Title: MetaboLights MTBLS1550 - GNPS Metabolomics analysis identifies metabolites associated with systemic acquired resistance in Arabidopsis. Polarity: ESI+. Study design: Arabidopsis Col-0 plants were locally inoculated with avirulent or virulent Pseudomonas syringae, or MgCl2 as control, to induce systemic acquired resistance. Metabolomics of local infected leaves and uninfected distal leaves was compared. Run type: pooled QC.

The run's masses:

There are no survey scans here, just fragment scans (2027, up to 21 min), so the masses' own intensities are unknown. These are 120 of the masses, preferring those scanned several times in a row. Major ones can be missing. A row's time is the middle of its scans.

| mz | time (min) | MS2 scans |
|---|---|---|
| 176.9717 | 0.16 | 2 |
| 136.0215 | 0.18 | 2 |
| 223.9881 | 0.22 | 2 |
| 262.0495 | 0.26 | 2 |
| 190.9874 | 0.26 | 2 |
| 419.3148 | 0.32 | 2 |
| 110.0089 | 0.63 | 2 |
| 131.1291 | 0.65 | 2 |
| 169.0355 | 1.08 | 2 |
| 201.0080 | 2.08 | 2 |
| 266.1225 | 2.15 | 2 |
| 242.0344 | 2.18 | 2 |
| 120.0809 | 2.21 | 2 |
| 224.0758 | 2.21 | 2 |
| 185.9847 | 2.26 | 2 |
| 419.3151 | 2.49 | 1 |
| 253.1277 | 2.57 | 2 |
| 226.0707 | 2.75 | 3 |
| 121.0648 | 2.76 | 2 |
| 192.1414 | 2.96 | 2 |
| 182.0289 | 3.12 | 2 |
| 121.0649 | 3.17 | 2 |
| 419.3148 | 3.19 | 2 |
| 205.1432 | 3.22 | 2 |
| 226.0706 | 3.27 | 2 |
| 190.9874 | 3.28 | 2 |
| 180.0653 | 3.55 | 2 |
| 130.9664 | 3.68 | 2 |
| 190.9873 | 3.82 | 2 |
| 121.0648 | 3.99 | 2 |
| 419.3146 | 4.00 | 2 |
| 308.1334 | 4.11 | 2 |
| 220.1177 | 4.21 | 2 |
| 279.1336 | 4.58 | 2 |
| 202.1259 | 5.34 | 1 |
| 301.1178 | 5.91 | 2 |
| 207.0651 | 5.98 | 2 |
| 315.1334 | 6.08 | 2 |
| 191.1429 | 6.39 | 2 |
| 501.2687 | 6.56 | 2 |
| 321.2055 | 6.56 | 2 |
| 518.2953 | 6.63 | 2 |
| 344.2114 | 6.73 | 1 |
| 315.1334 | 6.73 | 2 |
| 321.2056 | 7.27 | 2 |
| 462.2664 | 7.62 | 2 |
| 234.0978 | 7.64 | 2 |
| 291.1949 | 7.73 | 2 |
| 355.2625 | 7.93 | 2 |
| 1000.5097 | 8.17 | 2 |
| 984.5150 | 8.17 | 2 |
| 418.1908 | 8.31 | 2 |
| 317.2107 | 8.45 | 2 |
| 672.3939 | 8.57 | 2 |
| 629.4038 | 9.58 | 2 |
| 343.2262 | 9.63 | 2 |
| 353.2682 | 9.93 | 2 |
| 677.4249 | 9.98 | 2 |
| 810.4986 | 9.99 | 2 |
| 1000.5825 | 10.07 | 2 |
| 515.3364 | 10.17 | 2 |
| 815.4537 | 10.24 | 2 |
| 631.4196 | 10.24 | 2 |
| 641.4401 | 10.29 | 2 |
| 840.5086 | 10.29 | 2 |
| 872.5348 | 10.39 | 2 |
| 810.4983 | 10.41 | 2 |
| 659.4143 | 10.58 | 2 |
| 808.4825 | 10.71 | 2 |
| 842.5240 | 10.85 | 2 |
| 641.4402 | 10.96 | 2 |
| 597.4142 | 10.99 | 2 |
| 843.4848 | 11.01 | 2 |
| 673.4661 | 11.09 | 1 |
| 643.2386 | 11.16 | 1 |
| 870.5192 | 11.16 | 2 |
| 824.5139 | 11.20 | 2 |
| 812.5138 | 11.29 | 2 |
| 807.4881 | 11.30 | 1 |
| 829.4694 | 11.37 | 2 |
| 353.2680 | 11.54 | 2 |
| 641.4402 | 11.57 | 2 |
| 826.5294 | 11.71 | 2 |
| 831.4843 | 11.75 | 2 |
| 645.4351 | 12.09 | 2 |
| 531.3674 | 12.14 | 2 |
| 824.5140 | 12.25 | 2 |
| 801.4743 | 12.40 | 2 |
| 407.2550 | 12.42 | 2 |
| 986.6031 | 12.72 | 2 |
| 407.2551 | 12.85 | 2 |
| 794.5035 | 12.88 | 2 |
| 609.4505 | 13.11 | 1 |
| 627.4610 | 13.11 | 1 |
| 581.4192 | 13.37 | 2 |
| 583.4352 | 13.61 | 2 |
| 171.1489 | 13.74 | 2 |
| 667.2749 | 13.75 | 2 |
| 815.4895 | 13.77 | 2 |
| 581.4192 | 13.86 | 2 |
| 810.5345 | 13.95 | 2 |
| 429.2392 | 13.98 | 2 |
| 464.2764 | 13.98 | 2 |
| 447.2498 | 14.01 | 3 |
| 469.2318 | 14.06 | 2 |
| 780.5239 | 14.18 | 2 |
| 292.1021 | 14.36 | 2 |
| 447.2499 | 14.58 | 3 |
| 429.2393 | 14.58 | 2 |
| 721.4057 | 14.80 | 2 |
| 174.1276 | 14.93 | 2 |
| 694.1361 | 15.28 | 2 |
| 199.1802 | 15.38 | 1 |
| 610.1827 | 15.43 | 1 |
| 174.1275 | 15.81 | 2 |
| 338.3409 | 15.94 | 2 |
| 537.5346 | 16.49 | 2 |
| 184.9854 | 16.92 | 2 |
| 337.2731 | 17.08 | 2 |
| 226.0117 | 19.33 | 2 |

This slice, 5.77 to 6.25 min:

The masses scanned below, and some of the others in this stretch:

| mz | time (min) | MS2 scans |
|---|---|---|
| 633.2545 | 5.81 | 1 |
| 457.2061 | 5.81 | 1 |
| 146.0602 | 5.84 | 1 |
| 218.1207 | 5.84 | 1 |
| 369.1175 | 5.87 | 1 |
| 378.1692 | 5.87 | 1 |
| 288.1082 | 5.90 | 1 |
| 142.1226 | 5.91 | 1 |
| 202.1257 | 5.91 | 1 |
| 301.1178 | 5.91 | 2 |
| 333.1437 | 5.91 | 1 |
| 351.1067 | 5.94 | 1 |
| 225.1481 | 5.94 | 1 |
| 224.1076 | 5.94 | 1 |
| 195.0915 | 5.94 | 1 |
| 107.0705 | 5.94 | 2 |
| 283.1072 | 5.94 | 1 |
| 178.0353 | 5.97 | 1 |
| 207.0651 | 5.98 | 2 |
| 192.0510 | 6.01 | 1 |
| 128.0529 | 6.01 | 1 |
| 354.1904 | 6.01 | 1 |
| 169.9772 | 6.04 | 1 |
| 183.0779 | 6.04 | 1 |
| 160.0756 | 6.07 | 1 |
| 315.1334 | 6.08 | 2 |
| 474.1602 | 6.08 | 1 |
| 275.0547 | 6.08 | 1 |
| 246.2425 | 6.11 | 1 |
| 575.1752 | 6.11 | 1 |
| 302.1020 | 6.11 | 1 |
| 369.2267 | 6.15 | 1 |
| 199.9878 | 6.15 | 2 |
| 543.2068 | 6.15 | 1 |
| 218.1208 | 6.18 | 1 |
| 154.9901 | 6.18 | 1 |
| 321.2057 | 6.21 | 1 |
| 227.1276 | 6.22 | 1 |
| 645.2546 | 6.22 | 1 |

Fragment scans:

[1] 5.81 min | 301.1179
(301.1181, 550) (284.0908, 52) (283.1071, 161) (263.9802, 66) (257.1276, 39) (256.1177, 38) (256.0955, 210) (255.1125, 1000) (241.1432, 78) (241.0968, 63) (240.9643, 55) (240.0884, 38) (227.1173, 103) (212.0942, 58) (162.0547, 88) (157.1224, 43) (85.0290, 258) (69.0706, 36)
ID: Likely formula C16H16N2O4 ([M+H]+, ion C16H17N2O4+). (p = 0.79)

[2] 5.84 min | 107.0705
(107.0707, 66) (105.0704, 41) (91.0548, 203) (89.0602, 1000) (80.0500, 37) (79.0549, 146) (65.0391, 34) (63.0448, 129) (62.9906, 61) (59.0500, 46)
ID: Likely Diethylene glycol, OCCOCCO (C4H10O3, [M+H]+). (p = 0.73). Likely class: Organooxygen compounds. This scan alone may not settle the call.
Chance of each structure for C4H10O3 [M+H]+: Diethylene glycol, OCCOCCO (0.73); other (0.27)

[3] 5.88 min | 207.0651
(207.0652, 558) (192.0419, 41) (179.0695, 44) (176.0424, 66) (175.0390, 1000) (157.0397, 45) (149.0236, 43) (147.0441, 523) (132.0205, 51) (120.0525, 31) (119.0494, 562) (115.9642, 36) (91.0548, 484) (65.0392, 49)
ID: Assigned product ions: 175.0390 C10H7O3+, 147.0441 C9H7O2+, 119.0494 C8H7O+, 91.0548 C7H7+. Composition C11H11O4+; not identified further. (p = 1.00) Likely class: Cinnamic acids and derivatives. May be an in-source fragment.

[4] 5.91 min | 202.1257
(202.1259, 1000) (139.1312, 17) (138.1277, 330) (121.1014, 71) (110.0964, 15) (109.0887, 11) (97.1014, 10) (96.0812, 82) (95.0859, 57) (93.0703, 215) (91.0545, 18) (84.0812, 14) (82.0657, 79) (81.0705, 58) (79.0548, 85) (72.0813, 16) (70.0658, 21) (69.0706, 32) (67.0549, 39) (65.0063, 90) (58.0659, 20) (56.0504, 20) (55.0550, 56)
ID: [M+H]+ of C10H19NOS: 9-methanesulfinylnonanenitrile, C[S+]([O-])CCCCCCCCC#N, or an isomer much like it. (p = 0.92). Likely class: Sulfoxides.
Chance of each structure for C10H19NOS [M+H]+: 9-methanesulfinylnonanenitrile, C[S+]([O-])CCCCCCCCC#N (0.47); other (0.53)

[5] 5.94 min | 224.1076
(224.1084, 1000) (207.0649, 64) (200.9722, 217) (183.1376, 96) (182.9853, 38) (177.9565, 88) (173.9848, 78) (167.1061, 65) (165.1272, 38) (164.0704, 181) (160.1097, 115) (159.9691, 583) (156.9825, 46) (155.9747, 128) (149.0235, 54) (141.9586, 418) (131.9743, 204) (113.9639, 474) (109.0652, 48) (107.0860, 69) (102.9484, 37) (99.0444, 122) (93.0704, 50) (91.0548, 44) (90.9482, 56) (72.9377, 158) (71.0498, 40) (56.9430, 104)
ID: Comes out with scan 4, and the two masses fit one molecule, C10H19NOS, as [M+H]+ there and [M+Na]+ here. The ion is then C10H19NNaOS+.

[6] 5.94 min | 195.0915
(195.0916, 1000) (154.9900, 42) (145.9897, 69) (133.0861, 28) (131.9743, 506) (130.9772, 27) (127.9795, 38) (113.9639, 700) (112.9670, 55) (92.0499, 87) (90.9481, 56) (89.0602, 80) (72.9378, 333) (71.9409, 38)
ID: Tentative composition C13H11N2+. This spectrum alone may not be enough to confirm it. Much of the strong signal is not assigned to this ion.

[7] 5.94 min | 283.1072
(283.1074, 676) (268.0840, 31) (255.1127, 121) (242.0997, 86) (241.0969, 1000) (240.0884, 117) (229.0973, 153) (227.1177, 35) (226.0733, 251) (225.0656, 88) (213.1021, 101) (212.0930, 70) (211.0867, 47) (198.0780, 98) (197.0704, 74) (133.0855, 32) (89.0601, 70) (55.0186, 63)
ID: Comes out with scan 1, and together they fit one molecule, C16H16N2O4, as [M+H]+ there and [M+H-H2O]+ here. So this ion is probably C16H15N2O3+.

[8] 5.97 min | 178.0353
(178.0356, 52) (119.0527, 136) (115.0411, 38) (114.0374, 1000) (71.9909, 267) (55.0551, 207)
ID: Neutral formula C6H11NOS2 ([M+H]+); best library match sulforaphane, SMILES C[S+]([O-])CCCCN=C=S.

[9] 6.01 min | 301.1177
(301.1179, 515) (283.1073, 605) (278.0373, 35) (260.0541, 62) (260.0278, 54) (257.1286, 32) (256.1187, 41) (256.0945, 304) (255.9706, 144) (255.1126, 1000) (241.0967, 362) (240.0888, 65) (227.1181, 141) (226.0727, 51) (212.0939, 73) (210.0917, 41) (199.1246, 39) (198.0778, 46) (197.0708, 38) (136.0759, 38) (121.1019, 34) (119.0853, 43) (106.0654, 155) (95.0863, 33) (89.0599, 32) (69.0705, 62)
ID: Fragment formulas: 255.1126 C15H15N2O2+, 106.0654 C7H8N+. Likely formula C16H16N2O4 ([M+H]+, ion C16H17N2O4+).

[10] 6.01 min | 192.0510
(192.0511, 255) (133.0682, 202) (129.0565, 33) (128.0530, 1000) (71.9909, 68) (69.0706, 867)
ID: Likely 1-isothiocyanato-5-(methylsulfinyl)pentane, C[S+]([O-])CCCCCN=C=S (C7H13NOS2, [M+H]+). (p = 0.75). Likely class: Sulfoxides.
Chance of each structure for C7H13NOS2 [M+H]+: 1-isothiocyanato-5-(methylsulfinyl)pentane, C[S+]([O-])CCCCCN=C=S (0.75); other (0.25)

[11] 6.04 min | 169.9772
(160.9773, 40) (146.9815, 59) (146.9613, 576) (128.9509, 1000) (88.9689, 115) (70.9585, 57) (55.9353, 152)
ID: Likely inorganic or metal-containing ion. (p = 0.80)

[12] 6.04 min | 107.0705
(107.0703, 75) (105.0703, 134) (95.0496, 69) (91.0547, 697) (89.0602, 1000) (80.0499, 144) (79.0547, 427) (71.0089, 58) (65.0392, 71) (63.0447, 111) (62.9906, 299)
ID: Likely Diethylene glycol, OCCOCCO (C4H10O3, [M+H]+).

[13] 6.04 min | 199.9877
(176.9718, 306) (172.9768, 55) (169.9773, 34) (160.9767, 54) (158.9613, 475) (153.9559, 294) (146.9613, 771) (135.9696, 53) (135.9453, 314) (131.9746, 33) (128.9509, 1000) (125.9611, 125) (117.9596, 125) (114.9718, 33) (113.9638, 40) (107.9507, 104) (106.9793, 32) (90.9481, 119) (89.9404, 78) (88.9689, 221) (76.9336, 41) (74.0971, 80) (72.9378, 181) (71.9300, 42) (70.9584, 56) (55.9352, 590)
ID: Likely inorganic or metal-containing ion. (p = 0.80)

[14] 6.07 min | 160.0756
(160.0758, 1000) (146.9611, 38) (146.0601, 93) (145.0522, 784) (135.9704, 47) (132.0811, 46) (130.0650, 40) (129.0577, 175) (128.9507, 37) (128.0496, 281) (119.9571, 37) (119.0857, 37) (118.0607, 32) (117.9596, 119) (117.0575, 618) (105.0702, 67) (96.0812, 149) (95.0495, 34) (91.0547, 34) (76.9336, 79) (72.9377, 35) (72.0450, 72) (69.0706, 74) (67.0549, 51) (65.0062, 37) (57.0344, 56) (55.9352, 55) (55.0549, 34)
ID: Fragment formulas: 146.0601 C9H8NO+, 128.0496 C9H6N+, 105.0702 C8H9+, 72.0450 C3H6NO+, 67.0549 C5H7+, 57.0344 C3H5O+. Composition C10H10NO+; not identified further. (p = 1.00)

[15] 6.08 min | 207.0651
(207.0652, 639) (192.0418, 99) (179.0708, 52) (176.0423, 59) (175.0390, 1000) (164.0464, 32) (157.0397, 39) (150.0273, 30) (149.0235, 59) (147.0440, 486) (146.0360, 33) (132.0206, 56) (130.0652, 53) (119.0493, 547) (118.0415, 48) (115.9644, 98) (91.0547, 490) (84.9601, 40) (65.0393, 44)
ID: Peaks explained: 175.0390 C10H7O3+, 119.0493 C8H7O+, 91.0547 C7H7+. Composition C11H11O4+; not identified further. (p = 1.00)

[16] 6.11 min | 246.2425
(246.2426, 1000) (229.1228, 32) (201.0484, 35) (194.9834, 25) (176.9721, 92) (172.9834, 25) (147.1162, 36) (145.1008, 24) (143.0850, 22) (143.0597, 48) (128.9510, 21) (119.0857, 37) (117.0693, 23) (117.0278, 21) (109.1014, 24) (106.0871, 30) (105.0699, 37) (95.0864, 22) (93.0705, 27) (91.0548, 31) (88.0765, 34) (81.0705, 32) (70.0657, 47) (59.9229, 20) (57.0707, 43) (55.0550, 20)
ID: Tentative composition C14H32NO2+.

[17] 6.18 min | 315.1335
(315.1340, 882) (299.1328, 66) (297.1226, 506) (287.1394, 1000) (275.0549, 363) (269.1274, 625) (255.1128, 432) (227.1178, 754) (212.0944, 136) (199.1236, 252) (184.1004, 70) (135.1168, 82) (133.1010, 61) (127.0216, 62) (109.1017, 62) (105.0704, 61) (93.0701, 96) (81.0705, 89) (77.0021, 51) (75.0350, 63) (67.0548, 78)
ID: Fragment formulas: 287.1394 C16H19N2O3+, 227.1178 C14H15N2O+. Likely formula C17H18N2O4 ([M+H]+, ion C17H19N2O4+). (p = 0.77).
Chance of each structure for C17H18N2O4 [M+H]+: C=CC1=C(C)C(=O)NC1=Cc1[nH]c(C=O)c(CCC(=O)O)c1C (0.27); C=CC1=C(C)C(=Cc2[nH]c(C=O)c(CCC(=O)O)c2C)NC1=O (0.06); other (0.67)

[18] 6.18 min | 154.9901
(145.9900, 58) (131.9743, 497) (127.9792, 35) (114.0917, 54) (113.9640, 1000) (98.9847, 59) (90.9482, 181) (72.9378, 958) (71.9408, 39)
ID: Likely inorganic or metal-containing ion. (p = 0.80)

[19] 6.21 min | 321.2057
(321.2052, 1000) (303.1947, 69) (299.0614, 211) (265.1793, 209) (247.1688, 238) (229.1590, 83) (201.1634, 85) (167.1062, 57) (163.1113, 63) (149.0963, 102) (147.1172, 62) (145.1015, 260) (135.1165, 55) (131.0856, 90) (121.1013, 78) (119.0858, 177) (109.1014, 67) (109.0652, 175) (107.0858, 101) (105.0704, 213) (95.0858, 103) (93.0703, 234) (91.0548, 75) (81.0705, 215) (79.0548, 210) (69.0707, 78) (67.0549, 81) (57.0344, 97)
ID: Small ions: 145.1015 C11H13+, 105.0704 C8H9+, 93.0703 C7H9+, 81.0705 C6H9+, 79.0548 C6H7+.

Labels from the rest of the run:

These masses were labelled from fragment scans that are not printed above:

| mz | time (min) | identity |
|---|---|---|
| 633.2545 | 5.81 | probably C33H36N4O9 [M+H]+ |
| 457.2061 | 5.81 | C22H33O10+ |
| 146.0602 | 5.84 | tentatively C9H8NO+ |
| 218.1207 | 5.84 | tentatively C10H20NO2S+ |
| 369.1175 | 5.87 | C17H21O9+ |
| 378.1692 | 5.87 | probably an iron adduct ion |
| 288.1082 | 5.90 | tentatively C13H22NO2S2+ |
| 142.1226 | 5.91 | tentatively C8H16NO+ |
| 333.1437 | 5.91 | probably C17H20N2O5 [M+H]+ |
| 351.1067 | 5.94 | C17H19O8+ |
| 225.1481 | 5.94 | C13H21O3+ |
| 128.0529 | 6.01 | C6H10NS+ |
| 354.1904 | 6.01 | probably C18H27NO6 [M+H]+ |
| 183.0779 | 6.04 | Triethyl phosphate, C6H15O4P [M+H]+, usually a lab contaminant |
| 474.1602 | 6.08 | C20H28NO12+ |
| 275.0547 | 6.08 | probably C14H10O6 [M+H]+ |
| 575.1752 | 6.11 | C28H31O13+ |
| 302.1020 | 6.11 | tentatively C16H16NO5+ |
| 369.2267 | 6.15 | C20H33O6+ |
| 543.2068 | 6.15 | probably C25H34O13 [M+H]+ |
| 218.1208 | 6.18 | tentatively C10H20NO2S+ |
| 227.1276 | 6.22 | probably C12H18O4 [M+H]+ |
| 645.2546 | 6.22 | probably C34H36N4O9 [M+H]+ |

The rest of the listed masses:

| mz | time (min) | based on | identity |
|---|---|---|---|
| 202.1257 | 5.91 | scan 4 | 9-methanesulfinylnonanenitrile or an isomer, C10H19NOS [M+H]+ |
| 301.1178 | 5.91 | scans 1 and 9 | probably C16H16N2O4 [M+H]+ |
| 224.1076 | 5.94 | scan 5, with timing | probably [M+Na]+ of the molecule that gives 202.1257 (9-methanesulfinylnonanenitrile or an isomer) |
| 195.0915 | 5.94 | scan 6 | tentatively C13H11N2+ (the spectrum may be mixed) |
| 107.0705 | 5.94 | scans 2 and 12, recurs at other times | likely Diethylene glycol, C4H10O3 [M+H]+, usually a lab contaminant (perhaps background, or a peak's tail) |
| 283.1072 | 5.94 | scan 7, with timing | probably [M+H-H2O]+ of the molecule that gives 301.1178 (C16H16N2O4) |
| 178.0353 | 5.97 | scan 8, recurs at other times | putatively sulforaphane, C6H11NOS2 [M+H]+ (perhaps background, or a peak's tail) |
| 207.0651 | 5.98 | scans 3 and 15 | C11H11O4+ |
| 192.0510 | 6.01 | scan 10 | likely 1-isothiocyanato-5-(methylsulfinyl)pentane, C7H13NOS2 [M+H]+ |
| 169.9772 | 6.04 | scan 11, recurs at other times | probably an inorganic or metal-containing ion (perhaps background, or a peak's tail) |
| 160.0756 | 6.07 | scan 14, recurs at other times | C10H10NO+ (perhaps background, or a peak's tail) |
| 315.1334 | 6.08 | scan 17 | probably C17H18N2O4 [M+H]+ |
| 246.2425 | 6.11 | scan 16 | tentatively C14H32NO2+ |
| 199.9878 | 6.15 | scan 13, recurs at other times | probably an inorganic or metal-containing ion (perhaps background, or a peak's tail) |
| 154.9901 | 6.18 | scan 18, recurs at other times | probably an inorganic or metal-containing ion (perhaps background, or a peak's tail) |
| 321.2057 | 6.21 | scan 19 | unknown |

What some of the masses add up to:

- At 5.91 min, 2 masses probably come from one molecule, 9-methanesulfinylnonanenitrile or an isomer (C10H19NOS): 202.1257 [M+H]+ and 224.1076 [M+Na]+.
- At 5.91 min, 2 masses probably come from one molecule, C16H16N2O4: 301.1178 [M+H]+ and 283.1072 [M+H-H2O]+.